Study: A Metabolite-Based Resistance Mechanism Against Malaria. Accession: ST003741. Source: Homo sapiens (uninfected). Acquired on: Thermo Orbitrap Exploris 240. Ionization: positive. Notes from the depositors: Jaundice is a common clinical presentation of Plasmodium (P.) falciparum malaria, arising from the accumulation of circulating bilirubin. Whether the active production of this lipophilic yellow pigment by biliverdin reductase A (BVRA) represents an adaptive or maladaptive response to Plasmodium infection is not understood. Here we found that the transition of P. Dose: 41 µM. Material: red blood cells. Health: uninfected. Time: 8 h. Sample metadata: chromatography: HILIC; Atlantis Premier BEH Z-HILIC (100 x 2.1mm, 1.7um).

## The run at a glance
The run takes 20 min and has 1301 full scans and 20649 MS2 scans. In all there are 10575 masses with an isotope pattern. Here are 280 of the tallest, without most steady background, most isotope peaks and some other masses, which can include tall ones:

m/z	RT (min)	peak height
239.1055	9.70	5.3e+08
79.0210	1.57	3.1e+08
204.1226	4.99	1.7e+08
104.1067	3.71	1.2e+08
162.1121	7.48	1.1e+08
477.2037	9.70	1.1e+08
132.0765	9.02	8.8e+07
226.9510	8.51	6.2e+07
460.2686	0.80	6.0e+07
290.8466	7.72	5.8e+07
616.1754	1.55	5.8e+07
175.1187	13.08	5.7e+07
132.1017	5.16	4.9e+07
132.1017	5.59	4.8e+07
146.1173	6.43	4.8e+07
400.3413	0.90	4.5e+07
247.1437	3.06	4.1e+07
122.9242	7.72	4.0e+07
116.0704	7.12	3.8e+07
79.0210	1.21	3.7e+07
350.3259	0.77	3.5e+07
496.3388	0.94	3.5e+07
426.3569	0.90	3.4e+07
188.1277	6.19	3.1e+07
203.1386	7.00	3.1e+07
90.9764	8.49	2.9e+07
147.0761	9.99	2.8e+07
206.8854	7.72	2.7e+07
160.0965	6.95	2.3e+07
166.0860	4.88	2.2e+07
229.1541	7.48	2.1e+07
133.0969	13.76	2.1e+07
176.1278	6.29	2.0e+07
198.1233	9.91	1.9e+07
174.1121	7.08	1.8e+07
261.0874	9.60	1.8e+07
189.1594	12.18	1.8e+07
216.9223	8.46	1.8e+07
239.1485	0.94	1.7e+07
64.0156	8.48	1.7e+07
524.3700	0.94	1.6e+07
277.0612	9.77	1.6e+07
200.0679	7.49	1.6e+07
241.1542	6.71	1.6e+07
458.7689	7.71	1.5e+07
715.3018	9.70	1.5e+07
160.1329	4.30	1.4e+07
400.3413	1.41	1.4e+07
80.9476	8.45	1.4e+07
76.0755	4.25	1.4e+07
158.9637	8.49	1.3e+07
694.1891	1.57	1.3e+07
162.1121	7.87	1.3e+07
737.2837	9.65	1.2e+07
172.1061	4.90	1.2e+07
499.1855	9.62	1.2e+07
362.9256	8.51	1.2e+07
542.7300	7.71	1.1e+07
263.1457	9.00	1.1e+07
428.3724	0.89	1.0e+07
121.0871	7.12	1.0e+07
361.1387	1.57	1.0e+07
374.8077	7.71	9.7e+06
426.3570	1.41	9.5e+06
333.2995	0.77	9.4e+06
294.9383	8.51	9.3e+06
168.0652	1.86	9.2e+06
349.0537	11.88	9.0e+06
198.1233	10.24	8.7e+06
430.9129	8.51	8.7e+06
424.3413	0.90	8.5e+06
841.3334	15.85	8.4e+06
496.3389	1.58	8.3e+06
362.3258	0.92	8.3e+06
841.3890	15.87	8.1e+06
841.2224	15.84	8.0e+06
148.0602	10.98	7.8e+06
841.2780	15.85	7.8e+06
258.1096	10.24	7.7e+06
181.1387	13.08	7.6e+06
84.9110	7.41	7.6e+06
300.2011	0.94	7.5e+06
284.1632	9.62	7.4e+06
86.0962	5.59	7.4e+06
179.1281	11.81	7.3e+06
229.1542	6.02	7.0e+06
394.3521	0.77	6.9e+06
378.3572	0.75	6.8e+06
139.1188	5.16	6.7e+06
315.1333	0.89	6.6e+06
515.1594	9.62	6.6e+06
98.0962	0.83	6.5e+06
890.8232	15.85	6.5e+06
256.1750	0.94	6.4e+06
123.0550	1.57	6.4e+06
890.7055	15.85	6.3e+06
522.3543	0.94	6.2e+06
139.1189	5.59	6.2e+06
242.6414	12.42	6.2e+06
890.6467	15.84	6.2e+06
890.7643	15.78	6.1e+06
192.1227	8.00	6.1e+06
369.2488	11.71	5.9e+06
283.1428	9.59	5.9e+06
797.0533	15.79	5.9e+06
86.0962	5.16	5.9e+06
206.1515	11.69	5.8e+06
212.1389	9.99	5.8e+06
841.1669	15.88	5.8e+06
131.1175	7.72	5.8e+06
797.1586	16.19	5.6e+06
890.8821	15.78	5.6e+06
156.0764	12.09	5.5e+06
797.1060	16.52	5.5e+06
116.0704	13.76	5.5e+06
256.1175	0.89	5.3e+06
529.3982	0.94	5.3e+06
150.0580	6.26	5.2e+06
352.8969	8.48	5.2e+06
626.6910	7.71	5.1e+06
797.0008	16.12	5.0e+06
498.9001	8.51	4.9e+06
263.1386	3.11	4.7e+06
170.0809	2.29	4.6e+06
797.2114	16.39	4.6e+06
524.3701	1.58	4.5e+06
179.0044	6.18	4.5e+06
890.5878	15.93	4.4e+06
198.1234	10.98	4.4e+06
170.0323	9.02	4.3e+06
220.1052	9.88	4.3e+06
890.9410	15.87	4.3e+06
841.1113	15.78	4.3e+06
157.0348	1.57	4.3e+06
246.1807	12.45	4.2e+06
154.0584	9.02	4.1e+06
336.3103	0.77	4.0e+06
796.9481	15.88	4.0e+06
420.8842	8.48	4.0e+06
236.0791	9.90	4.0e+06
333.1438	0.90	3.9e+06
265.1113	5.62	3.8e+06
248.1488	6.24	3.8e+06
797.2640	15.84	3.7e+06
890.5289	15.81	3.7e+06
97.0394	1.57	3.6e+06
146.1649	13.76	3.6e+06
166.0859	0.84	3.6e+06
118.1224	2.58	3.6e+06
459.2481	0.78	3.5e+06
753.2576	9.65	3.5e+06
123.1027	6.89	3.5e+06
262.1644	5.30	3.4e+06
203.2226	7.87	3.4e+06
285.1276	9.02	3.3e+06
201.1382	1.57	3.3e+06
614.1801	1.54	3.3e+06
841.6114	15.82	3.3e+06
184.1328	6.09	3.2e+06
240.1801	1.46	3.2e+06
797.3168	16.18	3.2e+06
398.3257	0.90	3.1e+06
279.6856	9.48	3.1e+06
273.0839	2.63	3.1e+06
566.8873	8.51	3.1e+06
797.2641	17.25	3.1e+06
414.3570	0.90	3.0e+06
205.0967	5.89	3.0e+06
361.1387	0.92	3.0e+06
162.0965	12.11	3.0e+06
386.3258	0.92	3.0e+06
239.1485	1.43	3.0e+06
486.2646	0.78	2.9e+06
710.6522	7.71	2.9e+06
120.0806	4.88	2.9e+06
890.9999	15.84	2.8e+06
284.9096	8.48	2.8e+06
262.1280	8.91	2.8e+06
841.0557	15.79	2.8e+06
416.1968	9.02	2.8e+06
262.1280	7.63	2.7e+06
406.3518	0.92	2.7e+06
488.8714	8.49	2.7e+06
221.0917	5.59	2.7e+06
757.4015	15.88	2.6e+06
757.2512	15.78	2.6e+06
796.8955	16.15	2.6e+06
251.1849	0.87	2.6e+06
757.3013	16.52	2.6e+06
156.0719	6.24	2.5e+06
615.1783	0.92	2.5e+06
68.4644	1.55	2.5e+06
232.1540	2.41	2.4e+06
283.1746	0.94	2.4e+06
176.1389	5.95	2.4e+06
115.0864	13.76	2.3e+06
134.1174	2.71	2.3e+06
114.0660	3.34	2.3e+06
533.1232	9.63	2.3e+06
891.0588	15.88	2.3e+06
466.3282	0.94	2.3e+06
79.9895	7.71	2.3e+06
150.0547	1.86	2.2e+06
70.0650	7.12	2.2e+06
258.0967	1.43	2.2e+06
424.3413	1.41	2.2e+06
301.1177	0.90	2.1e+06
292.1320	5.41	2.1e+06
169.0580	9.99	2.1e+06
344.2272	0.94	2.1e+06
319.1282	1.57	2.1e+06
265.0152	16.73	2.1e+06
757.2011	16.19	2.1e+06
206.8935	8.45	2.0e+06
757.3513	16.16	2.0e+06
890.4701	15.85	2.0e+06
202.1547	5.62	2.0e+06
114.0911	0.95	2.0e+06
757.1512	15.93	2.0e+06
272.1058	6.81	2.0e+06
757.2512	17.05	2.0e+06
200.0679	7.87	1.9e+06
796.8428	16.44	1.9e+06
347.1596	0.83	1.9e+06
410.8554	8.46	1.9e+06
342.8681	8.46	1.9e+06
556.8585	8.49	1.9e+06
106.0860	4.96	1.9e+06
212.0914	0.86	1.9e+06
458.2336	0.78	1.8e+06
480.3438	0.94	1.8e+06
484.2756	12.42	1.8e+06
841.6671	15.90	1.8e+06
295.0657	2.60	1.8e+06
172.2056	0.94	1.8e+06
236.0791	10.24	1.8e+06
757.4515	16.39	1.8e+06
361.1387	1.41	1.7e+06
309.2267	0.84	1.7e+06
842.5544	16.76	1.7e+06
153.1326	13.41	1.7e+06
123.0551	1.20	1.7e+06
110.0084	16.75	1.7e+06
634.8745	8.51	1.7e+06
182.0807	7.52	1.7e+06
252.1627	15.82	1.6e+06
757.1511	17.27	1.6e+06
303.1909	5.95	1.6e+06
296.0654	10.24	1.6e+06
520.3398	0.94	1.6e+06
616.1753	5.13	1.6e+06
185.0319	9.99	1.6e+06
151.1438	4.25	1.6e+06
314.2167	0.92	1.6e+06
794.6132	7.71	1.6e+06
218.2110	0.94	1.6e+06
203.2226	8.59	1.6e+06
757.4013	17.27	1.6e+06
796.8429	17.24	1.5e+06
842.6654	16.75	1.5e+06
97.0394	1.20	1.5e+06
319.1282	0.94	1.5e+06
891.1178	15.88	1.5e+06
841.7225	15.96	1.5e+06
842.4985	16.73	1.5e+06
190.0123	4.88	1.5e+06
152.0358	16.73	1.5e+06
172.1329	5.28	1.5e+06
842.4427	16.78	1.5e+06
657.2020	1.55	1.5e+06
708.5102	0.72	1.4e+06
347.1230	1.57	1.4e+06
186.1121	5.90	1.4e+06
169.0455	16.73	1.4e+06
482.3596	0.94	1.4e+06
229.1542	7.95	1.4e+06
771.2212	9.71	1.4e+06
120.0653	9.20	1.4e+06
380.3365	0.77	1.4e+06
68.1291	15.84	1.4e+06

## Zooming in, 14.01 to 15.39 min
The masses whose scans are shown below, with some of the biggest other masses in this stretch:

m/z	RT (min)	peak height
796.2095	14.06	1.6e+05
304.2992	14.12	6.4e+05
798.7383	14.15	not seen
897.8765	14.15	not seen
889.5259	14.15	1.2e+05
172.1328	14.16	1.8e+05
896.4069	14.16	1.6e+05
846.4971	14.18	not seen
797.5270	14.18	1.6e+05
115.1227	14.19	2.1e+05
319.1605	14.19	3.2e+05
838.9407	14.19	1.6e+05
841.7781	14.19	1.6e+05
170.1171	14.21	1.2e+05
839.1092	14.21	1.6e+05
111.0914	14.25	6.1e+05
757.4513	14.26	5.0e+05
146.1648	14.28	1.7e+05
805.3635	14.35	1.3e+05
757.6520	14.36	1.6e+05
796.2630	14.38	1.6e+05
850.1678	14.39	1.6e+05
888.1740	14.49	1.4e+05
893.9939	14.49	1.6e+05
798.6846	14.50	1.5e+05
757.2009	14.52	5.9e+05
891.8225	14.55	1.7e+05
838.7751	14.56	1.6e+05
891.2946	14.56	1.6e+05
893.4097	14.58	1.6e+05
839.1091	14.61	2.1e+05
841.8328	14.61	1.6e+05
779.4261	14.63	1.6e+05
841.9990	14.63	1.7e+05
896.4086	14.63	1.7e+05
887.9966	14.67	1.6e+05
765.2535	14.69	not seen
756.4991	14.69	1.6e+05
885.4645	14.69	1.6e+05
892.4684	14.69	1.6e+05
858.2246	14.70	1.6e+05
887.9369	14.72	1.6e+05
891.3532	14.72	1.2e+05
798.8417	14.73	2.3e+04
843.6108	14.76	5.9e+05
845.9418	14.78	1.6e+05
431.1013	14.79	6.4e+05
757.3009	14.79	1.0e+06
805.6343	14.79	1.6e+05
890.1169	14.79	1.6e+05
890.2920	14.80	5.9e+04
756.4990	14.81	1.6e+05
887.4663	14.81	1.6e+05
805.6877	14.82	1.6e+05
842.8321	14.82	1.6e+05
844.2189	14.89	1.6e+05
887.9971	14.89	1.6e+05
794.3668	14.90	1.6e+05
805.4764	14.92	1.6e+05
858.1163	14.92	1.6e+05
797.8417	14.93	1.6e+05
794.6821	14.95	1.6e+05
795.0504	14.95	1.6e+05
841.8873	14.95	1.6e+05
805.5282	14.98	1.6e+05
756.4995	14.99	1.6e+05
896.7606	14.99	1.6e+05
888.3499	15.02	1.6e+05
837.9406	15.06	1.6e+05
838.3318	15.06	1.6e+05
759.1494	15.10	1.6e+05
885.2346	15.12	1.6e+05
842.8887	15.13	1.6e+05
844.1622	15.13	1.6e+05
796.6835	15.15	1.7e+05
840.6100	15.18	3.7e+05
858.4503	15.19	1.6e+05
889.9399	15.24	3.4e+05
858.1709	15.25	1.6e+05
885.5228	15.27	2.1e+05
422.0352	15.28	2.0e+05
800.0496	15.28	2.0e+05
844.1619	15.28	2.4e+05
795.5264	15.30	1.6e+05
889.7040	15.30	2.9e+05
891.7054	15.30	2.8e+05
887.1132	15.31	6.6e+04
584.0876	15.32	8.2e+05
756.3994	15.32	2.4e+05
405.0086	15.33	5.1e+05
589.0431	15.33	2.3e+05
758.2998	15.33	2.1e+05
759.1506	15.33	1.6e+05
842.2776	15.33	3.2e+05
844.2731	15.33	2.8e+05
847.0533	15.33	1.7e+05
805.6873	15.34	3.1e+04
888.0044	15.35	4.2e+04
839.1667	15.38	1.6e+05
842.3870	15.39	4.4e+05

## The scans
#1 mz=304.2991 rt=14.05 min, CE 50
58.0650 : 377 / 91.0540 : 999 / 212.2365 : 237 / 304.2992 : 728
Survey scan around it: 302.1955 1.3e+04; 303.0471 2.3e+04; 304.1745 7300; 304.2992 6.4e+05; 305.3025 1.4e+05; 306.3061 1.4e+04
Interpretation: Benzododecinium, CCCCCCCCCCCC[N+](C)(C)Cc1ccccc1 or a close isomer (C21H38N, [M]+). Likely class: Benzene and substituted derivatives.
Peak formulas, by exact mass:
- 58.0650: C3H8N+
- 91.0540: C7H7+
- 212.2365: C14H30N+ (C7H8 lost)
- 304.2992: precursor

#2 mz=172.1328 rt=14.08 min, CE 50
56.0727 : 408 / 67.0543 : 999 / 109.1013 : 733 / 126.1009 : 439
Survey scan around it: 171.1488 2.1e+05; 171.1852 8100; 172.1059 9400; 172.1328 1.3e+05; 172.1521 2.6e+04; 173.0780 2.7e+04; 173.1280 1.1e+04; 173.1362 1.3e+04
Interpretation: The ion is C9H18NO2+. Likely class: Carboxylic acids and derivatives.
Peak formulas, by exact mass:
- 67.0543: C5H7+
- 109.1013: C8H13+ (CH5NO2 lost)

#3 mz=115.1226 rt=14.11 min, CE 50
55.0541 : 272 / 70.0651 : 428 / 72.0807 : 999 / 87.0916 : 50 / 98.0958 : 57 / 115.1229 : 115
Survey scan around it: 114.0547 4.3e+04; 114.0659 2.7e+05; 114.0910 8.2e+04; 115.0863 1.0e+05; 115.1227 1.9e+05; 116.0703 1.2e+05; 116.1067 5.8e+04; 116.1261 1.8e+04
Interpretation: C6H15N2+; most likely C6H14N2 as [M+H]+. No structure assigned.
Structure candidates for C6H14N2 [M+H]+, most likely first:
- 2,4,5-trimethylimidazolidine, CC1NC(C)C(C)N1, p=5%
- 2-methyl-1,3-diazepane, CC1NCCCCN1, p=4%
- N'-ethenylbutane-1,4-diamine, C=CNCCCCN, p=4%
- 2-(aziridin-1-yl)-2-methylpropan-1-amine, CC(C)(CN)N1CC1, p=3%
- none of these, p=84%
Peak formulas, by exact mass:
- 55.0541: C4H7+ (C2H8N2 lost)
- 70.0651: C4H8N+ (C2H7N lost)
- 72.0807: C4H10N+ (C2H5N lost)
- 87.0916: C4H11N2+ (C2H4 lost)
- 98.0958: C6H12N+ (NH3 lost)
- 115.1229: precursor

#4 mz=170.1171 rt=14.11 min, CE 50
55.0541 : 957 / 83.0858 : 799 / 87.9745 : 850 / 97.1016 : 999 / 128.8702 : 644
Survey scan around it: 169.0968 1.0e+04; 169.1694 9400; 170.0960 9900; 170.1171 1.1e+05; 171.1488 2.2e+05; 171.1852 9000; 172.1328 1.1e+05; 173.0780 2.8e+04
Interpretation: The ion is C9H16NO2+.
Peak formulas, by exact mass:
- 55.0541: C4H7+
- 83.0858: C6H11+ (C3H5NO2 lost)
- 97.1016: C7H13+ (C2H3NO2 lost)

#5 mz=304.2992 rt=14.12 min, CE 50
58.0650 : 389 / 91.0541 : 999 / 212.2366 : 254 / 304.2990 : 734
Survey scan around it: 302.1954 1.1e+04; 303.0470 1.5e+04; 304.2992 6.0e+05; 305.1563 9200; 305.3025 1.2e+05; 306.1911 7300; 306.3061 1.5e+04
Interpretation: The ion is C21H38N+. Likely class: Benzene and substituted derivatives.
Peak formulas, by exact mass:
- 58.0650: C3H8N+
- 91.0541: C7H7+
- 212.2366: C14H30N+ (C7H8 lost)
- 304.2990: precursor

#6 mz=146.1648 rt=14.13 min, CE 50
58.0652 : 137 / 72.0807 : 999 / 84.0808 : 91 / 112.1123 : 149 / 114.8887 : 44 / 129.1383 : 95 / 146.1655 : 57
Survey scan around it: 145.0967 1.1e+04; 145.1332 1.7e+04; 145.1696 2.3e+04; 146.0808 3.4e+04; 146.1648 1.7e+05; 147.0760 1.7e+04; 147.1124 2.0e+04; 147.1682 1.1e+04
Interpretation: spermidine, C7H19N3, [M+H]+, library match (level 2). SMILES NCCCCNCCCN Isomers are not excluded. Class: Organic nitrogen compounds > Organonitrogen compounds.
Peak formulas, by exact mass:
- 58.0652: C3H8N+ (C4H12N2 lost)
- 72.0807: C4H10N+ from *CCCCN
- 129.1383: C7H17N2+ (NH3 lost)
- 146.1655: precursor

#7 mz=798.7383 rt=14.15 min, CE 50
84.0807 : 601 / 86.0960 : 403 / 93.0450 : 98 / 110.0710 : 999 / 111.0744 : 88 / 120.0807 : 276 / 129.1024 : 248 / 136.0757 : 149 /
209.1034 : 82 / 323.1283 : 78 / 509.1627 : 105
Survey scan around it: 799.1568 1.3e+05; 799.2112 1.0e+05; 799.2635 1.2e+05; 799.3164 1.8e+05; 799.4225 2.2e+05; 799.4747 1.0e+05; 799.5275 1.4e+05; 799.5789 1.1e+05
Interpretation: Fragments with one fitting formula: 136.0757 C8H10NO+, 129.1024 C6H13N2O+, 120.0807 C8H10N+, 110.0710 C5H8N3+, 93.0450 C5H5N2+, 86.0960 C5H12N+, 84.0807 C5H10N+.

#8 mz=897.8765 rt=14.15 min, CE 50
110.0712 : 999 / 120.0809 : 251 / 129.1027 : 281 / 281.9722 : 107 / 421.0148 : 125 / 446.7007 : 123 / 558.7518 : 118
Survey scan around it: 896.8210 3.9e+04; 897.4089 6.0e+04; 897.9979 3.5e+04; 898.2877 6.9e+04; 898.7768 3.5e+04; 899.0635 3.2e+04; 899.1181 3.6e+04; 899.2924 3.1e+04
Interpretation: Fragments with one fitting formula: 120.0809 C8H10N+, 110.0712 C5H8N3+.

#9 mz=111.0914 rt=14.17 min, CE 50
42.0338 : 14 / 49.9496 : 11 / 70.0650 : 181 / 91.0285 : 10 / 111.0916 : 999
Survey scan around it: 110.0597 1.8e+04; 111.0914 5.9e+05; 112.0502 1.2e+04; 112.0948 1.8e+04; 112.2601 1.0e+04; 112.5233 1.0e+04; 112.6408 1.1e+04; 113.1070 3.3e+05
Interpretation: The ion is C6H11N2+.
Peak formulas, by exact mass:
- 42.0338: C2H4N+ (C4H7N lost)
- 70.0650: C4H8N+ (C2H3N lost)
- 111.0916: precursor

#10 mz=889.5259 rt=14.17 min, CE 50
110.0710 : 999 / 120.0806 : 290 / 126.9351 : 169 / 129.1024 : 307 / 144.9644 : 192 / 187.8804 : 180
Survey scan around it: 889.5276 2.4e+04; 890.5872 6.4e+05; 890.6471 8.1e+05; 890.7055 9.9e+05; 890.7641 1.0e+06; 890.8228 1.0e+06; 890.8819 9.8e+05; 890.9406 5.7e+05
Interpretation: Fragments with one fitting formula: 129.1024 C6H13N2O+, 120.0806 C8H10N+, 110.0710 C5H8N3+. The spectrum may be mixed.

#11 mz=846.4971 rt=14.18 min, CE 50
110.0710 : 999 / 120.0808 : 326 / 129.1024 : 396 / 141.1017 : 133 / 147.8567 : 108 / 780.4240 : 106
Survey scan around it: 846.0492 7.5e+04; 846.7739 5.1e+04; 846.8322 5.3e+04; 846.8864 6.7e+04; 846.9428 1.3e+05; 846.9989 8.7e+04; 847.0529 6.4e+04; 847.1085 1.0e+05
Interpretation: Fragments with one fitting formula: 141.1017 C7H13N2O+, 129.1024 C6H13N2O+, 120.0808 C8H10N+, 110.0710 C5H8N3+.

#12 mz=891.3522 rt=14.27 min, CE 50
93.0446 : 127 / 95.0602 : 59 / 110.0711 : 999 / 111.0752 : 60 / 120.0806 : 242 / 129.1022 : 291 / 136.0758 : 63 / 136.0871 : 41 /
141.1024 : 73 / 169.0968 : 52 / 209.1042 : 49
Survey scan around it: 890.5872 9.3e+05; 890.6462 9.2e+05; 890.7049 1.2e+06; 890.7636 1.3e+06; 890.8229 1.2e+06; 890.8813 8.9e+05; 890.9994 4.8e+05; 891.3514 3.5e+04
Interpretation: Fragments with one fitting formula: 169.0968 C8H13N2O2+, 141.1024 C7H13N2O+, 136.0758 C8H10NO+, 129.1022 C6H13N2O+, 120.0806 C8H10N+, 110.0711 C5H8N3+, 95.0602 C5H7N2+, 93.0446 C5H5N2+. The spectrum may be mixed.

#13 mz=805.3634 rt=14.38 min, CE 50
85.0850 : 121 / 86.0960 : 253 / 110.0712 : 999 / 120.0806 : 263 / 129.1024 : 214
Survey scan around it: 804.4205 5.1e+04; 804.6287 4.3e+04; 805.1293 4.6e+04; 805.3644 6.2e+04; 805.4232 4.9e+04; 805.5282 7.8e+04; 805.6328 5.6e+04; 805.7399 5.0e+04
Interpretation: Fragments with one fitting formula: 129.1024 C6H13N2O+, 120.0806 C8H10N+, 110.0712 C5H8N3+, 86.0960 C5H12N+. The spectrum may be mixed.

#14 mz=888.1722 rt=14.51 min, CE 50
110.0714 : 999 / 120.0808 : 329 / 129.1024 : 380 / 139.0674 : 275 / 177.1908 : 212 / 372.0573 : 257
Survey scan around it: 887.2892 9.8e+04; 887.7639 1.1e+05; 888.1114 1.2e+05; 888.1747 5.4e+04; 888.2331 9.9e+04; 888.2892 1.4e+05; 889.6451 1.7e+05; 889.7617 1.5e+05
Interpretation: Fragments with one fitting formula: 129.1024 C6H13N2O+, 120.0808 C8H10N+, 110.0714 C5H8N3+. The spectrum may be mixed.

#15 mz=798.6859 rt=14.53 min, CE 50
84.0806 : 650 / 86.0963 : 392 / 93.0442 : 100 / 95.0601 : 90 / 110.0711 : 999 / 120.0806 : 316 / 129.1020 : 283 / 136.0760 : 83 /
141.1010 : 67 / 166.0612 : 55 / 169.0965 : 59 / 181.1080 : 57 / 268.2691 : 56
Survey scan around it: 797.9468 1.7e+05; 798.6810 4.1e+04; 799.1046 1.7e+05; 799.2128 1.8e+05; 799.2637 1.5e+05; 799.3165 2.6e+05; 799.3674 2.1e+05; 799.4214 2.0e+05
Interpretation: Fragments with one fitting formula: 169.0965 C8H13N2O2+, 136.0760 C8H10NO+, 129.1020 C6H13N2O+, 120.0806 C8H10N+, 110.0711 C5H8N3+, 95.0601 C5H7N2+, 93.0442 C5H5N2+, 86.0963 C5H12N+, 84.0806 C5H10N+. The spectrum may be mixed.

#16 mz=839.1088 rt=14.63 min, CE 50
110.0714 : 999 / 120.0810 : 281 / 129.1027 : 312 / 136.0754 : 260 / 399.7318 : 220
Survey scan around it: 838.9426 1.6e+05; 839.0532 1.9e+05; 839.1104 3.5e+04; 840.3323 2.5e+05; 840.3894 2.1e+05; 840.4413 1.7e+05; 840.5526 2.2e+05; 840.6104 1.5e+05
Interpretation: Fragments with one fitting formula: 136.0754 C8H10NO+, 120.0810 C8H10N+, 110.0714 C5H8N3+. The spectrum may be mixed.

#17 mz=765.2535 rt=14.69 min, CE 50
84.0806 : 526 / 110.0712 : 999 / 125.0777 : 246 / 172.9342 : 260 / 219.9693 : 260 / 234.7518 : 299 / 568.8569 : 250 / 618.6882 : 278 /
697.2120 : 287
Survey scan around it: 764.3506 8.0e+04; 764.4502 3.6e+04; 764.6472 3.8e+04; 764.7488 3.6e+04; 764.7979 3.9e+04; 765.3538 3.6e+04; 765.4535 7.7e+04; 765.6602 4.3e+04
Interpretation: Fragments with one fitting formula: 110.0712 C5H8N3+, 84.0806 C5H10N+.

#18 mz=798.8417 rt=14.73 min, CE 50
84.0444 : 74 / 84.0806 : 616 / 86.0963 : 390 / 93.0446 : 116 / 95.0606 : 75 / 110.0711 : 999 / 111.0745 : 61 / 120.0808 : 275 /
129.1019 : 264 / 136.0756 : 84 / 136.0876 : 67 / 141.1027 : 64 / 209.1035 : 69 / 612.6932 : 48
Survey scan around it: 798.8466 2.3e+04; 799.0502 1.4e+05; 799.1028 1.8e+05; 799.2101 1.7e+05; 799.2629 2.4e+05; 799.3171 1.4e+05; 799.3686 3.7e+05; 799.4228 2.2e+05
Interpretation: Fragments with one fitting formula: 136.0756 C8H10NO+, 129.1019 C6H13N2O+, 120.0808 C8H10N+, 110.0711 C5H8N3+, 95.0606 C5H7N2+, 93.0446 C5H5N2+, 86.0963 C5H12N+, 84.0806 C5H10N+, 84.0444 C4H6NO+. The spectrum may be mixed.

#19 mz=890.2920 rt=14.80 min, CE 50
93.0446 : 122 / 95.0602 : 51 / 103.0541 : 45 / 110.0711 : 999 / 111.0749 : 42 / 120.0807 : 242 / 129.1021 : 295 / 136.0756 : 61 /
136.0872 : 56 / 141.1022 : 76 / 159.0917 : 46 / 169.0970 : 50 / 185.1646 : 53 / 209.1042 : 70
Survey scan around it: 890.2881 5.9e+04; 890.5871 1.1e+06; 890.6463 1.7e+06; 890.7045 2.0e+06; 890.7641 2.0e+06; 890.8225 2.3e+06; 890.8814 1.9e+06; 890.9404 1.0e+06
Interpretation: Fragments with one fitting formula: 141.1022 C7H13N2O+, 136.0872 C7H10N3+, 136.0756 C8H10NO+, 129.1021 C6H13N2O+, 120.0807 C8H10N+, 110.0711 C5H8N3+, 95.0602 C5H7N2+, 93.0446 C5H5N2+. The spectrum may be mixed.

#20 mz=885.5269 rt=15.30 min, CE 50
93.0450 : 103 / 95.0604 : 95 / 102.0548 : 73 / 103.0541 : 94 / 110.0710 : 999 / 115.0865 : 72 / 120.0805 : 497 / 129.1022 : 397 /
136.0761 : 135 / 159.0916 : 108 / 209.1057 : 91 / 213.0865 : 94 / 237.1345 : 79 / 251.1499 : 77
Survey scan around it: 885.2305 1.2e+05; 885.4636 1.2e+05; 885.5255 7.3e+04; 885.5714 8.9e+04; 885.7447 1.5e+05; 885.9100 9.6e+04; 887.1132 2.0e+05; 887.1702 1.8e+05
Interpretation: Fragments with one fitting formula: 159.0916 C10H11N2+, 129.1022 C6H13N2O+, 120.0805 C8H10N+, 115.0865 C5H11N2O+, 110.0710 C5H8N3+, 103.0541 C8H7+, 102.0548 C4H8NO2+, 95.0604 C5H7N2+, 93.0450 C5H5N2+. The spectrum may be mixed.

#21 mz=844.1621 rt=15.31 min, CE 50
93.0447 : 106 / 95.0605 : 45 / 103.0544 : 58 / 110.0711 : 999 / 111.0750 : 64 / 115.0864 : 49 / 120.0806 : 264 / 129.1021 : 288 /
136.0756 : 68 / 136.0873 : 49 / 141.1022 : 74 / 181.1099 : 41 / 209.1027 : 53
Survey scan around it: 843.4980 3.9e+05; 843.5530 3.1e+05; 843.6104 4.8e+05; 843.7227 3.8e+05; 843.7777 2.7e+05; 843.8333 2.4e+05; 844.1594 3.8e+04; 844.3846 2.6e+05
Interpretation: Fragments with one fitting formula: 141.1022 C7H13N2O+, 136.0756 C8H10NO+, 129.1021 C6H13N2O+, 120.0806 C8H10N+, 110.0711 C5H8N3+, 103.0544 C8H7+, 93.0447 C5H5N2+. The spectrum may be mixed.

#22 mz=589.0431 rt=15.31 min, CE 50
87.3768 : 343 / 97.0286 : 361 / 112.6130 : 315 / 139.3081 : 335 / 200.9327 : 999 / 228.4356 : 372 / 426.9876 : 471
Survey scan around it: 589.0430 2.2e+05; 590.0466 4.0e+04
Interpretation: C15H24N2NaO17P2+; most likely C15H24N2O17P2 as [M+Na]+. No structure assigned. Some main peaks are unassigned, so the spectrum may be mixed.

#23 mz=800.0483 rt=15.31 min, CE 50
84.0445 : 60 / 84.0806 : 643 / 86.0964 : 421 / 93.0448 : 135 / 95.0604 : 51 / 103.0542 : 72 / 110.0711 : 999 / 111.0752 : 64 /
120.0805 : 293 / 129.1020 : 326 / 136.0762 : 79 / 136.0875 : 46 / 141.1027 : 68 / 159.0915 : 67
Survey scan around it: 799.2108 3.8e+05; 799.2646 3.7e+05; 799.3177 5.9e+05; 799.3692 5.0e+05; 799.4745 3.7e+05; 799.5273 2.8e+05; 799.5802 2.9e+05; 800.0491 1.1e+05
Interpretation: Fragments with one fitting formula: 159.0915 C10H11N2+, 129.1020 C6H13N2O+, 120.0805 C8H10N+, 110.0711 C5H8N3+, 103.0542 C8H7+, 95.0604 C5H7N2+, 93.0448 C5H5N2+, 86.0964 C5H12N+, 84.0806 C5H10N+, 84.0445 C4H6NO+. The spectrum may be mixed.

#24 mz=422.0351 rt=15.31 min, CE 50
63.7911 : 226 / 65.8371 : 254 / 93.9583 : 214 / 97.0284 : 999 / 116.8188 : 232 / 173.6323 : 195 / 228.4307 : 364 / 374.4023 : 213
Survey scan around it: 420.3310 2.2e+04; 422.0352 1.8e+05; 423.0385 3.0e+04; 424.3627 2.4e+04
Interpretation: [M+NH4]+ of C9H14N2O12P2; a weak lead is Uridine 5'-diphosphate, O=c1ccn(C2OC(COP(=O)(O)OP(=O)(O)O)C(O)C2O)c(=O)[nH]1 or something close to it. Some main peaks are unassigned, so the spectrum may be mixed.

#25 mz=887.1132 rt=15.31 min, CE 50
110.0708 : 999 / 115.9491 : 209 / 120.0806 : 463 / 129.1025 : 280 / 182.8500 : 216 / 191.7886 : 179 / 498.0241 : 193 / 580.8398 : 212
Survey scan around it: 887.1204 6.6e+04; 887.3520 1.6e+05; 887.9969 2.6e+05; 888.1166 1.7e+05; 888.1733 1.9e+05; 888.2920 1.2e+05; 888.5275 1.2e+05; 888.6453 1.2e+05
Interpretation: Fragments with one fitting formula: 129.1025 C6H13N2O+, 120.0806 C8H10N+, 110.0708 C5H8N3+. The spectrum may be mixed.

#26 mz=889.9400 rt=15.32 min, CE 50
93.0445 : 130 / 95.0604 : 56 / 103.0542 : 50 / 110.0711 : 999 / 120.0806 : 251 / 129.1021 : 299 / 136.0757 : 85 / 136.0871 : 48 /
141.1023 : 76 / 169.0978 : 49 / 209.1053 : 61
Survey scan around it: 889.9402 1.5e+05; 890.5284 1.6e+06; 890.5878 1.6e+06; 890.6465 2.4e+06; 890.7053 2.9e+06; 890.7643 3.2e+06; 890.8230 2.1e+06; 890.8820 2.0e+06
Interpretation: Fragments with one fitting formula: 141.1023 C7H13N2O+, 136.0757 C8H10NO+, 129.1021 C6H13N2O+, 120.0806 C8H10N+, 110.0711 C5H8N3+, 95.0604 C5H7N2+, 93.0445 C5H5N2+. The spectrum may be mixed.

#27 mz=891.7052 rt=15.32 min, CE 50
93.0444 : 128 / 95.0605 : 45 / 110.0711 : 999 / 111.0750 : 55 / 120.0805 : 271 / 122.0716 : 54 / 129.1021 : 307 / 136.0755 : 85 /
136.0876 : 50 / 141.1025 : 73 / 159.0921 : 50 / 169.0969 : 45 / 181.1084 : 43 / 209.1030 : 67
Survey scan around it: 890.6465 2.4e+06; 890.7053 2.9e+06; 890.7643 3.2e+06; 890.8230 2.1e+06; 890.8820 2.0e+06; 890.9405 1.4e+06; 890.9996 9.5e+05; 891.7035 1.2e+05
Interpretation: Fragments with one fitting formula: 141.1025 C7H13N2O+, 136.0755 C8H10NO+, 129.1021 C6H13N2O+, 120.0805 C8H10N+, 110.0711 C5H8N3+, 93.0444 C5H5N2+. The spectrum may be mixed.

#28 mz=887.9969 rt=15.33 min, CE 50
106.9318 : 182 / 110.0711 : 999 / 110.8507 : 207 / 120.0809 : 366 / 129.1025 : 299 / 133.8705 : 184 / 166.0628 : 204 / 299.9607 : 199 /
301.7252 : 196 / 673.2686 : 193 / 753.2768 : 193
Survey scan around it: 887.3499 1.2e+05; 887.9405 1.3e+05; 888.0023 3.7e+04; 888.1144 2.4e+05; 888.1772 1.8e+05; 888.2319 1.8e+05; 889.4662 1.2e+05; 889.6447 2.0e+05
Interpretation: Fragments with one fitting formula: 129.1025 C6H13N2O+, 120.0809 C8H10N+, 110.0711 C5H8N3+. The spectrum may be mixed.

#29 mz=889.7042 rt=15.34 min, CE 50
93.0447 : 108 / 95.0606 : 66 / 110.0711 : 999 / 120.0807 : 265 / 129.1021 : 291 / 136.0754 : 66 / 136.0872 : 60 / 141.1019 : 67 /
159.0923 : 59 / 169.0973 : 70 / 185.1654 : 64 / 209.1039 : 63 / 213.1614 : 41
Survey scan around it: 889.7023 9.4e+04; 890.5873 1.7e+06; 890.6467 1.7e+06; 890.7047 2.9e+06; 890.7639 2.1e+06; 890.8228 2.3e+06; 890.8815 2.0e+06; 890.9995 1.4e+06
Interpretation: Fragments with one fitting formula: 169.0973 C8H13N2O2+, 141.1019 C7H13N2O+, 136.0872 C7H10N3+, 136.0754 C8H10NO+, 129.1021 C6H13N2O+, 120.0807 C8H10N+, 110.0711 C5H8N3+, 95.0606 C5H7N2+, 93.0447 C5H5N2+. The spectrum may be mixed.

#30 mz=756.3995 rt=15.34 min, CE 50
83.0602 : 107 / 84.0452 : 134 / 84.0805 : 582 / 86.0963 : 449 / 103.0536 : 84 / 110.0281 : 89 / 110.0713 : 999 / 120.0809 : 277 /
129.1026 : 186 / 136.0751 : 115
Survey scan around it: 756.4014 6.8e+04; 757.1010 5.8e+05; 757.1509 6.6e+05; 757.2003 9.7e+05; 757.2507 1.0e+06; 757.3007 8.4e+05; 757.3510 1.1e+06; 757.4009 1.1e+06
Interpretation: Fragments with one fitting formula: 136.0751 C8H10NO+, 120.0809 C8H10N+, 110.0713 C5H8N3+, 103.0536 C8H7+, 86.0963 C5H12N+, 84.0805 C5H10N+, 83.0602 C4H7N2+. The spectrum may be mixed.

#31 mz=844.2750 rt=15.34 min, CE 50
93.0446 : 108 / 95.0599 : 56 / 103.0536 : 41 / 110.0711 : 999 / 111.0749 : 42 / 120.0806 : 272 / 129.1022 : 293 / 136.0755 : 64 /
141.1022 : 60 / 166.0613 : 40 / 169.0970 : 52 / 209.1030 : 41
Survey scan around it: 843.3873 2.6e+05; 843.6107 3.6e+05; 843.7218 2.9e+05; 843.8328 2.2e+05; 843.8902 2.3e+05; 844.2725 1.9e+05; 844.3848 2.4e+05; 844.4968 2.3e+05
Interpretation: Fragments with one fitting formula: 169.0970 C8H13N2O2+, 141.1022 C7H13N2O+, 136.0755 C8H10NO+, 129.1022 C6H13N2O+, 120.0806 C8H10N+, 110.0711 C5H8N3+, 95.0599 C5H7N2+, 93.0446 C5H5N2+. The spectrum may be mixed.

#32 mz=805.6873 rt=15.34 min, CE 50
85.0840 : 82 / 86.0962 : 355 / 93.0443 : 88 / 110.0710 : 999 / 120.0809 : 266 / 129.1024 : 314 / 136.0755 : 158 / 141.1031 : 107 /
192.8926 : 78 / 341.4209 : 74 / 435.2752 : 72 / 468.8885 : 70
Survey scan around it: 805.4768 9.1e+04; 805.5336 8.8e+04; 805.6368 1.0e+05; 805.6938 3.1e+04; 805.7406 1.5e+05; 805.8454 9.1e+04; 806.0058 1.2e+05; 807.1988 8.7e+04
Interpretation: Fragments with one fitting formula: 136.0755 C8H10NO+, 129.1024 C6H13N2O+, 120.0809 C8H10N+, 110.0710 C5H8N3+, 93.0443 C5H5N2+, 86.0962 C5H12N+. The spectrum may be mixed.

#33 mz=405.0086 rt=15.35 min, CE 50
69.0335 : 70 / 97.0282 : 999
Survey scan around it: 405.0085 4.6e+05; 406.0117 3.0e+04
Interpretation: Comes out with scan 24, and together they fit one molecule, C9H14N2O12P2, as [M+NH4]+ there and [M+H]+ here. Uridine 5'-diphosphate, O=c1ccn(C2OC(COP(=O)(O)OP(=O)(O)O)C(O)C2O)c(=O)[nH]1 or a close isomer (C9H14N2O12P2, [M+H]+). Likely class: Pyrimidine nucleotides.
Peak formulas, by exact mass:
- 69.0335: C4H5O+
- 97.0282: C5H5O2+

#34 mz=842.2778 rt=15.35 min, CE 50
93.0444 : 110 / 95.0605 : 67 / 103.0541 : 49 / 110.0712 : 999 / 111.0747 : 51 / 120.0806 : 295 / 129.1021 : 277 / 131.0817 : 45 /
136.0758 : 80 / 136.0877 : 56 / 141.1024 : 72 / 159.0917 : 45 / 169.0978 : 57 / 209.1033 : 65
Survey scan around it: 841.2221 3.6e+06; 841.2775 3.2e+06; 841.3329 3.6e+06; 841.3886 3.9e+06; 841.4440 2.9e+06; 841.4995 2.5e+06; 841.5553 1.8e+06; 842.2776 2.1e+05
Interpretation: Fragments with one fitting formula: 141.1024 C7H13N2O+, 136.0758 C8H10NO+, 129.1021 C6H13N2O+, 120.0806 C8H10N+, 110.0712 C5H8N3+, 95.0605 C5H7N2+, 93.0444 C5H5N2+. The spectrum may be mixed.

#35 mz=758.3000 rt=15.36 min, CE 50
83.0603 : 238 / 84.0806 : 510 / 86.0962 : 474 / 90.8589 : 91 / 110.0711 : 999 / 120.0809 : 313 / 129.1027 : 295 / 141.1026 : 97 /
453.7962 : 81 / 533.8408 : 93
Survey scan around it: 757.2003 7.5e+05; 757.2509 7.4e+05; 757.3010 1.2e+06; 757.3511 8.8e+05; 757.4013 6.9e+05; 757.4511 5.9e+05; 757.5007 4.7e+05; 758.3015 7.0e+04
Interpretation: Fragments with one fitting formula: 120.0809 C8H10N+, 110.0711 C5H8N3+, 86.0962 C5H12N+, 84.0806 C5H10N+, 83.0603 C4H7N2+. The spectrum may be mixed.

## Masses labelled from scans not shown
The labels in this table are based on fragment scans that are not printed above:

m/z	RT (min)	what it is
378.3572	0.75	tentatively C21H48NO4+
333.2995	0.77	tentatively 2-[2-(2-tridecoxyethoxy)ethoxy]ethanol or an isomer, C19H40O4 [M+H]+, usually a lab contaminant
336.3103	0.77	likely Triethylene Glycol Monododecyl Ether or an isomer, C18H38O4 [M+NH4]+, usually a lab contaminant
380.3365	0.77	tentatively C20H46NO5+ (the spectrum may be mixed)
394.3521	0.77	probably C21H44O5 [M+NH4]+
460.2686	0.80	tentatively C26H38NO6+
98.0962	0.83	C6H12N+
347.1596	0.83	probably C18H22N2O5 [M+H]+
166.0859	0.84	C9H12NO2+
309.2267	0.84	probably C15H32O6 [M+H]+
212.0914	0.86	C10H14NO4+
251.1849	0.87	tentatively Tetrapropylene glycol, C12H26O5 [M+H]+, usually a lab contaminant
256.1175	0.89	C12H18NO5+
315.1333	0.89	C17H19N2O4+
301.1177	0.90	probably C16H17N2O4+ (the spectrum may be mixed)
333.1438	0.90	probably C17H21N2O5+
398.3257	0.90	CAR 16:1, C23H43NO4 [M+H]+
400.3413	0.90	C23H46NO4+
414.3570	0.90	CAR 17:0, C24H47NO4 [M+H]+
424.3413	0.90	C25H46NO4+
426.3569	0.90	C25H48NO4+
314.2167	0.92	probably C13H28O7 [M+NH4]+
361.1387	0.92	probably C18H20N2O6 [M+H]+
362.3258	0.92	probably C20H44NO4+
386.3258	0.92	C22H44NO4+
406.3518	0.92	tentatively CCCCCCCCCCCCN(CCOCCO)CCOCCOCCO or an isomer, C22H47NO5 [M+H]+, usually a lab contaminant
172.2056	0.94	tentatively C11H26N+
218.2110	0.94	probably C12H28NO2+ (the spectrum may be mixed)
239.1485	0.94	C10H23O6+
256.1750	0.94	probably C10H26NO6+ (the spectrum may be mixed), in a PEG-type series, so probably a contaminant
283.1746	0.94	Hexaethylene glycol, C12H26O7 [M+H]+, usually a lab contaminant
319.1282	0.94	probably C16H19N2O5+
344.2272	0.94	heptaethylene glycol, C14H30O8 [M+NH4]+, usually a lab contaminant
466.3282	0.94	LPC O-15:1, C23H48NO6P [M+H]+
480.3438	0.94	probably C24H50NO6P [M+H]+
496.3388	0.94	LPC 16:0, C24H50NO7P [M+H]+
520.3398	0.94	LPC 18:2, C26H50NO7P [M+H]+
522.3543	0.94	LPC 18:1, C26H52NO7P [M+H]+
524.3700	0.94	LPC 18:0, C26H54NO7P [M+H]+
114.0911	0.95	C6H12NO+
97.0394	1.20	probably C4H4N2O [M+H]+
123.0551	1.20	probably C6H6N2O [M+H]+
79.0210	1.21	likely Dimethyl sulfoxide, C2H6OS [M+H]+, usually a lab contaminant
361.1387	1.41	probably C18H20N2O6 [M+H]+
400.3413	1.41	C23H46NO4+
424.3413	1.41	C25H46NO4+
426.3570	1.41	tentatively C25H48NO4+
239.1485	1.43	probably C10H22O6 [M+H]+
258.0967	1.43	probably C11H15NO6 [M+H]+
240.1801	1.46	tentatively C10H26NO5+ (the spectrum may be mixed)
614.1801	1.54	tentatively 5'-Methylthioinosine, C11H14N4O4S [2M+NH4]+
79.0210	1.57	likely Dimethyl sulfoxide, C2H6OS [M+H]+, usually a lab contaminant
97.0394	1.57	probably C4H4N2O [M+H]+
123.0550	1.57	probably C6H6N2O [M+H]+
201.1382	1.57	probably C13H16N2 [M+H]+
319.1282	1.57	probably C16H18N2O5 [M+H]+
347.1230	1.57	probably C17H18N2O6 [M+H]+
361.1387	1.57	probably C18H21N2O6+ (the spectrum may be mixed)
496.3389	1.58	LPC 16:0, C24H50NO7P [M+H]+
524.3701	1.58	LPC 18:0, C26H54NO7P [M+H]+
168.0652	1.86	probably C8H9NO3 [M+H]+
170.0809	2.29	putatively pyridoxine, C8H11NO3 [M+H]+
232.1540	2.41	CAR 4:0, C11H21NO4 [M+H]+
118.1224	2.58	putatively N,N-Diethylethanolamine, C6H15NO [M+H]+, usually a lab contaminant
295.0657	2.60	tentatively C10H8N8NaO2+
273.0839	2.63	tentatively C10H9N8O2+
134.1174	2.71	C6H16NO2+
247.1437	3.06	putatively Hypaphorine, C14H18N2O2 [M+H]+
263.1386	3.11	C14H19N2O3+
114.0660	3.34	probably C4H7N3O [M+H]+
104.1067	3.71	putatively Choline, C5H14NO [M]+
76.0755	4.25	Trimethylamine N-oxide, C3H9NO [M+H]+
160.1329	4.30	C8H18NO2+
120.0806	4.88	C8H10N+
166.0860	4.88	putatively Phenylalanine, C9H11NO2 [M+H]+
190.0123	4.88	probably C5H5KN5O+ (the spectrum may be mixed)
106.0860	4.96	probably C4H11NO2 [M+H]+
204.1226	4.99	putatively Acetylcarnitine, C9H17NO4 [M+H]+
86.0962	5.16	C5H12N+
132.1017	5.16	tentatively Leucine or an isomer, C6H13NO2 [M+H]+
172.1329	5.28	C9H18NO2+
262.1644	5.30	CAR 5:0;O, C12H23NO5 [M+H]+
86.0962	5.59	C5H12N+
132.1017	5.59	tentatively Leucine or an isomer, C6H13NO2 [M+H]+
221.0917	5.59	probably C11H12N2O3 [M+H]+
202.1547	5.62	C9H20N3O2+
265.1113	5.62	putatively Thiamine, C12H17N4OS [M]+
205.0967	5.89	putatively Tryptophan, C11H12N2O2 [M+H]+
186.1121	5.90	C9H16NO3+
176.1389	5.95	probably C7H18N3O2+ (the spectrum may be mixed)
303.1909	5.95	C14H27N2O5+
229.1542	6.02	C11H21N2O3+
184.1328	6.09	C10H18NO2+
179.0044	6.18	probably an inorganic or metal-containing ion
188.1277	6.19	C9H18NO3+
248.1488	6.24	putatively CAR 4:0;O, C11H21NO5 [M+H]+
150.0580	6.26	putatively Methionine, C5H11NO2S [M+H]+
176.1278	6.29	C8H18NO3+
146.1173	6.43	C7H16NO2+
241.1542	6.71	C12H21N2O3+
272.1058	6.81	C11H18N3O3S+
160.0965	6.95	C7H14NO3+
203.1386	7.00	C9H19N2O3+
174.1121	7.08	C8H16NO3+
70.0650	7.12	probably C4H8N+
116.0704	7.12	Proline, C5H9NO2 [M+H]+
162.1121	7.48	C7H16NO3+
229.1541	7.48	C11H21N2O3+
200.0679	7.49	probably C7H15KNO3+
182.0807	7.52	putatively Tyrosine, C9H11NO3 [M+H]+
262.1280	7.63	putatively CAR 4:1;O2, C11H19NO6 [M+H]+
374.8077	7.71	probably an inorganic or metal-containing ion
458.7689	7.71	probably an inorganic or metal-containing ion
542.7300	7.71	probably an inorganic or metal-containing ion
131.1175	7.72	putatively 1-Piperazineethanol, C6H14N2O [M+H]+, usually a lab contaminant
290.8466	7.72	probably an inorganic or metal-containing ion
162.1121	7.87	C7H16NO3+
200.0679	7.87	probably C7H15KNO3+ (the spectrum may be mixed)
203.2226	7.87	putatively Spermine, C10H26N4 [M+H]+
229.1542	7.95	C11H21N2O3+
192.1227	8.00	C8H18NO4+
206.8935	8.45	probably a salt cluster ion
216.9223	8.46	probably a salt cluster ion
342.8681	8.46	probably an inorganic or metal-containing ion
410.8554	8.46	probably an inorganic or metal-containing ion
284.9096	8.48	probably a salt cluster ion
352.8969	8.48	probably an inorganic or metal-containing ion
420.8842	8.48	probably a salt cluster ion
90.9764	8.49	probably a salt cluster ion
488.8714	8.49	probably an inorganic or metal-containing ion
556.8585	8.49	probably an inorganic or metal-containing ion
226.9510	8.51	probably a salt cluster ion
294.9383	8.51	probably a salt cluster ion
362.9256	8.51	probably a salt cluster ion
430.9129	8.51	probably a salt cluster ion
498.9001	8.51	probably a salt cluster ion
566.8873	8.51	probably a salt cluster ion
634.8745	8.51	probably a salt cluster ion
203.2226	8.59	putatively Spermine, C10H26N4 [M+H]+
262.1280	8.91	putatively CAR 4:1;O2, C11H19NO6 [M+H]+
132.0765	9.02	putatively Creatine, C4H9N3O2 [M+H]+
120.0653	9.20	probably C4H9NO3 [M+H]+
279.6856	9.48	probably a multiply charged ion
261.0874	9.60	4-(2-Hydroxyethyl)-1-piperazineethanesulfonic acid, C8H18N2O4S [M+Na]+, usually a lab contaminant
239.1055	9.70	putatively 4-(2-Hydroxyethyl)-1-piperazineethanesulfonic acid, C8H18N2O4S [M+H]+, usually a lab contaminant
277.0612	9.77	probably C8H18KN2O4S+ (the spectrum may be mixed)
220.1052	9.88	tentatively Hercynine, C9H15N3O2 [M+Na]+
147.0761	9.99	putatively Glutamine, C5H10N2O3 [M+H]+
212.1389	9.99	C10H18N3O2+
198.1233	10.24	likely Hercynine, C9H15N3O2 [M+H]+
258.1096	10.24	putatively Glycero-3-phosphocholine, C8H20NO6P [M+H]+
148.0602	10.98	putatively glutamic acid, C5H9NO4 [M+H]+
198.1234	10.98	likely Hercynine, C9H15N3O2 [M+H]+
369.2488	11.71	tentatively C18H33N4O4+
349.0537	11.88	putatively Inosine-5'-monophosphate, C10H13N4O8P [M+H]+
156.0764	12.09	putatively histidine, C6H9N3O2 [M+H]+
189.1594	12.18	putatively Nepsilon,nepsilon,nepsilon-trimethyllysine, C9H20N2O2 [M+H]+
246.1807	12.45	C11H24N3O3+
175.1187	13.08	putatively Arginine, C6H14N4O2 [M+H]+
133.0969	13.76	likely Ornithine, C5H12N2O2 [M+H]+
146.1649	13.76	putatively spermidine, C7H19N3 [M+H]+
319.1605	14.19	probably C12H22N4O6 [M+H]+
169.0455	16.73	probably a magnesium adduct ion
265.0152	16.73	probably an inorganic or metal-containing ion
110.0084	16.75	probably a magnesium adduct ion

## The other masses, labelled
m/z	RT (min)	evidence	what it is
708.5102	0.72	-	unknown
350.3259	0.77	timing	probably [M+NH4]+ of the molecule that gives 333.2995 (tentatively 2-[2-(2-tridecoxyethoxy)ethoxy]ethanol or an isomer), usually a lab contaminant
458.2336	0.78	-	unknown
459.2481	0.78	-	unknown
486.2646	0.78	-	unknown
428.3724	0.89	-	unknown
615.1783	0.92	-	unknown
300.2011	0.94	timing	probably [M+NH4]+ of the molecule that gives 283.1746 (Hexaethylene glycol), usually a lab contaminant
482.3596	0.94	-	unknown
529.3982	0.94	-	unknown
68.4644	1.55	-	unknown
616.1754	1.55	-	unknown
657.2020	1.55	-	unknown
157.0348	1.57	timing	probably [2M+H]+ of the molecule that gives 79.0210 (likely Dimethyl sulfoxide), usually a lab contaminant
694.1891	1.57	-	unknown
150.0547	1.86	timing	probably [M+H-H2O]+ of the molecule that gives 168.0652 (C8H9NO3)
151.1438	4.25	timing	probably [2M+H]+ of the molecule that gives 76.0755 (Trimethylamine N-oxide)
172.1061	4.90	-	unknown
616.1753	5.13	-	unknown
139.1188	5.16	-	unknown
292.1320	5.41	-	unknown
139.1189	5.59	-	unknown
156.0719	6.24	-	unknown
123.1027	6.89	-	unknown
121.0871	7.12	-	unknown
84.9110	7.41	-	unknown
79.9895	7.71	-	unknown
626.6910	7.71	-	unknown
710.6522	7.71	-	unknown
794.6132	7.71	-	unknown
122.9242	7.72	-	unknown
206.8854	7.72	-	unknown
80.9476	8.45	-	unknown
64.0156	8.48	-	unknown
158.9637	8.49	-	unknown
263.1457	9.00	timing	probably [2M+H]+ of the molecule that gives 132.0765 (putatively Creatine)
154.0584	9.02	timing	probably [M+Na]+ of the molecule that gives 132.0765 (putatively Creatine)
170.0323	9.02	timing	probably [M+K]+ of the molecule that gives 132.0765 (putatively Creatine)
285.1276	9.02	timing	probably [2M+Na]+ of the molecule that gives 132.0765 (putatively Creatine)
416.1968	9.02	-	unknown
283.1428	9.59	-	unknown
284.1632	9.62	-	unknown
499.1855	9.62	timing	probably [2M+Na]+ of the molecule that gives 261.0874 (C8H18N2O4S), usually a lab contaminant
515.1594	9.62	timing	probably [2M+K]+ of the molecule that gives 261.0874 (C8H18N2O4S), usually a lab contaminant
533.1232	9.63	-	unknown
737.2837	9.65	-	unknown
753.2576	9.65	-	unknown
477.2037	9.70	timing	probably [2M+H]+ of the molecule that gives 239.1055 (C8H18N2O4S), usually a lab contaminant
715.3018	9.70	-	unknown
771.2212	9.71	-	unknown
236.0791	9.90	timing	probably [M+K]+ of the molecule that gives 220.1052 (tentatively Hercynine)
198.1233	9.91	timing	probably [M+H]+ of the molecule that gives 220.1052 (tentatively Hercynine)
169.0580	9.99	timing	probably [M+Na]+ of the molecule that gives 147.0761 (putatively Glutamine)
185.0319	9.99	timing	probably [M+K]+ of the molecule that gives 147.0761 (putatively Glutamine)
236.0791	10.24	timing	probably [M+K]+ of the molecule that gives 198.1233 (likely Hercynine)
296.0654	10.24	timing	probably [M+K]+ of the molecule that gives 258.1096 (putatively Glycero-3-phosphocholine)
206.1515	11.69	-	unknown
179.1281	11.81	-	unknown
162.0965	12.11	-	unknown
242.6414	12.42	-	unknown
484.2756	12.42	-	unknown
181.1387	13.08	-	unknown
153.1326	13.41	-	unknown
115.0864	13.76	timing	probably [M+H-H2O]+ of the molecule that gives 133.0969 (likely Ornithine)
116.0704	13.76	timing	probably [M+H-NH3]+ of the molecule that gives 133.0969 (likely Ornithine)
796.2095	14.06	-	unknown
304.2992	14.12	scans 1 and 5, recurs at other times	Benzododecinium or an isomer, C21H38N [M]+, usually a lab contaminant (perhaps background, or a peak's tail)
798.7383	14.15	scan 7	unknown
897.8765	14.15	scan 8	unknown
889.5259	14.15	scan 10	unknown
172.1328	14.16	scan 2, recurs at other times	C9H18NO2+ (perhaps background, or a peak's tail)
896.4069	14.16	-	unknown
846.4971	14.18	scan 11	unknown
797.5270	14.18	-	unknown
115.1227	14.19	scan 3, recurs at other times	probably C6H14N2 [M+H]+ (perhaps background, or a peak's tail)
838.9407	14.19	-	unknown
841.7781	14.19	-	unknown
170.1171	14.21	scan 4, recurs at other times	C9H16NO2+ (perhaps background, or a peak's tail)
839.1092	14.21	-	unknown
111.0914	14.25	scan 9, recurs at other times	C6H11N2+ (perhaps background, or a peak's tail)
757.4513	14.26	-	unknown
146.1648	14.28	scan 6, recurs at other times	putatively spermidine, C7H19N3 [M+H]+ (perhaps background, or a peak's tail)
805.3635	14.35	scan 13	unknown
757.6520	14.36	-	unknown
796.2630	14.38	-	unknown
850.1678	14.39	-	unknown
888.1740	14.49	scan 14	unknown
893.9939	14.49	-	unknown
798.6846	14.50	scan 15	unknown
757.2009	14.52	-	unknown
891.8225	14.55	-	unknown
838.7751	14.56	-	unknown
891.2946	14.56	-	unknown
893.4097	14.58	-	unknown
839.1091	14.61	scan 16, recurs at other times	unknown (perhaps background, or a peak's tail)
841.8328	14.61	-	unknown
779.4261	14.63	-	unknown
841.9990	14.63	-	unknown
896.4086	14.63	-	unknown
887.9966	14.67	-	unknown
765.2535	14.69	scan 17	unknown
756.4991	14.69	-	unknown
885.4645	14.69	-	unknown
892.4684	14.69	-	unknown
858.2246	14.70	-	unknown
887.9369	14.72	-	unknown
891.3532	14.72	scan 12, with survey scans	probably an isotope peak of 890.3522
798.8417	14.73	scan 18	unknown
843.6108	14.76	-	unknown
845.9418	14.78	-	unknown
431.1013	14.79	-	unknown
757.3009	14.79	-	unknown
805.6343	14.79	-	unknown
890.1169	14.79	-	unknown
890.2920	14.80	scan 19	unknown
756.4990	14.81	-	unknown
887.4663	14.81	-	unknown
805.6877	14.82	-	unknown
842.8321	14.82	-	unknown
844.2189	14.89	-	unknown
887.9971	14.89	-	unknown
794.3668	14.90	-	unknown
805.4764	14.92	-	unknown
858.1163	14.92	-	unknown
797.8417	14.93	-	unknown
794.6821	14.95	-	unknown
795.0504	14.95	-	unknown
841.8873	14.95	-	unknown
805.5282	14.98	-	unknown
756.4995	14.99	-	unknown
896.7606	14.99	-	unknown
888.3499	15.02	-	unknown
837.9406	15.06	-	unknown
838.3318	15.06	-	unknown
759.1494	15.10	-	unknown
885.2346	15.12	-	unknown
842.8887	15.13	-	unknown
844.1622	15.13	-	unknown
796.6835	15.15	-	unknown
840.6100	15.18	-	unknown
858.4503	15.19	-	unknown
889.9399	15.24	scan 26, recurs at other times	unknown (perhaps background, or a peak's tail)
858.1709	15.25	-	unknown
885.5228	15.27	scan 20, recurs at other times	unknown (perhaps background, or a peak's tail)
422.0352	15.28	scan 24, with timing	probably [M+NH4]+ of the molecule that gives 405.0086 (Uridine 5'-diphosphate or an isomer)
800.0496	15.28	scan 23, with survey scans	probably an isotope peak of 798.0529
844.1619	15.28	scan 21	unknown
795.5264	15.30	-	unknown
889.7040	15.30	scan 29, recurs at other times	unknown (perhaps background, or a peak's tail)
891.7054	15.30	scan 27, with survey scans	probably an isotope peak of 889.7040
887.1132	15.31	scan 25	unknown
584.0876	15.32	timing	probably [M+NH4]+ of the molecule that gives 589.0431 (C15H24N2O17P2)
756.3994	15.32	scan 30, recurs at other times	unknown (perhaps background, or a peak's tail)
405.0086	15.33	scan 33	Uridine 5'-diphosphate or an isomer, C9H14N2O12P2 [M+H]+
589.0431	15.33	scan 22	probably C15H24N2O17P2 [M+Na]+ (the spectrum may be mixed)
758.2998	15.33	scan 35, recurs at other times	unknown (perhaps background, or a peak's tail)
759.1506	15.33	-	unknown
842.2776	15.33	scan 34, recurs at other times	unknown (perhaps background, or a peak's tail)
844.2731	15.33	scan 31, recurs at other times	unknown (perhaps background, or a peak's tail)
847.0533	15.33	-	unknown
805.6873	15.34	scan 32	unknown
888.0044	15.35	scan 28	unknown
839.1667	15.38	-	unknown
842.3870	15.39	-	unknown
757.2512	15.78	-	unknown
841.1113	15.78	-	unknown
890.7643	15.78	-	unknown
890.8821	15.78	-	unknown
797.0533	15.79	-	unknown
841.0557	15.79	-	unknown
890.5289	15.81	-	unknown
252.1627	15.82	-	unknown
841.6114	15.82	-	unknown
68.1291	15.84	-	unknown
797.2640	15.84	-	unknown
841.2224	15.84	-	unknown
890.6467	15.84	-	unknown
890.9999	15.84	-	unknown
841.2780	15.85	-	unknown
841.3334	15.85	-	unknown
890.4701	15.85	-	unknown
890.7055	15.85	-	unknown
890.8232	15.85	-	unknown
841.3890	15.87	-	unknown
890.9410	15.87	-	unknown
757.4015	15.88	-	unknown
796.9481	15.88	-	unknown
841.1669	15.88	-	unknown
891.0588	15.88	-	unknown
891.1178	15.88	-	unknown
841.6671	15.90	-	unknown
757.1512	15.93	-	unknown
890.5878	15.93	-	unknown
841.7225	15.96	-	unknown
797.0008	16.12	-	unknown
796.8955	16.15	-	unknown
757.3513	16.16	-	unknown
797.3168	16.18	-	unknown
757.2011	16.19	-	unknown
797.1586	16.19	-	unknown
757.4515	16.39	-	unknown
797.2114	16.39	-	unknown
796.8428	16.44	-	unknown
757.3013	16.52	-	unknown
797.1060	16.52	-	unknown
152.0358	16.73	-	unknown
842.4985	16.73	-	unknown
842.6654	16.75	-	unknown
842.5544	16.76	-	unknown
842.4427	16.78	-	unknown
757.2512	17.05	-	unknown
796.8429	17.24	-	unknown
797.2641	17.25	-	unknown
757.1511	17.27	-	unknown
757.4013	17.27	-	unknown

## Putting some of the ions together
- At 0.77 min, 2 masses probably come from one molecule, tentatively 2-[2-(2-tridecoxyethoxy)ethoxy]ethanol or an isomer (C19H40O4), usually a lab contaminant: 333.2995 [M+H]+ and 350.3259 [M+NH4]+.
- At 0.94 min, 2 masses probably come from one molecule, Hexaethylene glycol (C12H26O7), usually a lab contaminant: 283.1746 [M+H]+ and 300.2011 [M+NH4]+.
- At 1.57 min, 2 masses probably come from one molecule, likely Dimethyl sulfoxide (C2H6OS), usually a lab contaminant: 79.0210 [M+H]+ and 157.0348 [2M+H]+.
- At 1.86 min, 2 masses probably come from one molecule, C8H9NO3: 168.0652 [M+H]+ and 150.0547 [M+H-H2O]+.
- At 4.25 min, 2 masses probably come from one molecule, Trimethylamine N-oxide (C3H9NO): 76.0755 [M+H]+ and 151.1438 [2M+H]+.
- At 9.02 min, 5 masses probably come from one molecule, putatively Creatine (C4H9N3O2): 132.0765 [M+H]+, 154.0584 [M+Na]+, 170.0323 [M+K]+, 263.1457 [2M+H]+ and 285.1276 [2M+Na]+.
- At 9.60 min, 3 masses probably come from one molecule, 4-(2-Hydroxyethyl)-1-piperazineethanesulfonic acid (C8H18N2O4S), usually a lab contaminant: 261.0874 [M+Na]+, 499.1855 [2M+Na]+ and 515.1594 [2M+K]+.
- At 9.70 min, 2 masses probably come from one molecule, putatively 4-(2-Hydroxyethyl)-1-piperazineethanesulfonic acid (C8H18N2O4S), usually a lab contaminant: 239.1055 [M+H]+ and 477.2037 [2M+H]+.
- At 9.88 min, 3 masses probably come from one molecule, tentatively Hercynine (C9H15N3O2): 220.1052 [M+Na]+, 198.1233 [M+H]+ and 236.0791 [M+K]+.
- At 9.99 min, 3 masses probably come from one molecule, putatively Glutamine (C5H10N2O3): 147.0761 [M+H]+, 169.0580 [M+Na]+ and 185.0319 [M+K]+.
- At 10.24 min, 2 masses probably come from one molecule, likely Hercynine (C9H15N3O2): 198.1233 [M+H]+ and 236.0791 [M+K]+.
- At 10.24 min, 2 masses probably come from one molecule, putatively Glycero-3-phosphocholine (C8H20NO6P): 258.1096 [M+H]+ and 296.0654 [M+K]+.
- At 13.76 min, 3 masses probably come from one molecule, likely Ornithine (C5H12N2O2): 133.0969 [M+H]+, 115.0864 [M+H-H2O]+ and 116.0704 [M+H-NH3]+.
- At 15.33 min, 2 masses probably come from one molecule, Uridine 5'-diphosphate or an isomer (C9H14N2O12P2): 405.0086 [M+H]+ and 422.0352 [M+NH4]+.
- At 15.33 min, 2 masses probably come from one molecule, C15H24N2O17P2: 589.0431 [M+Na]+ and 584.0876 [M+NH4]+.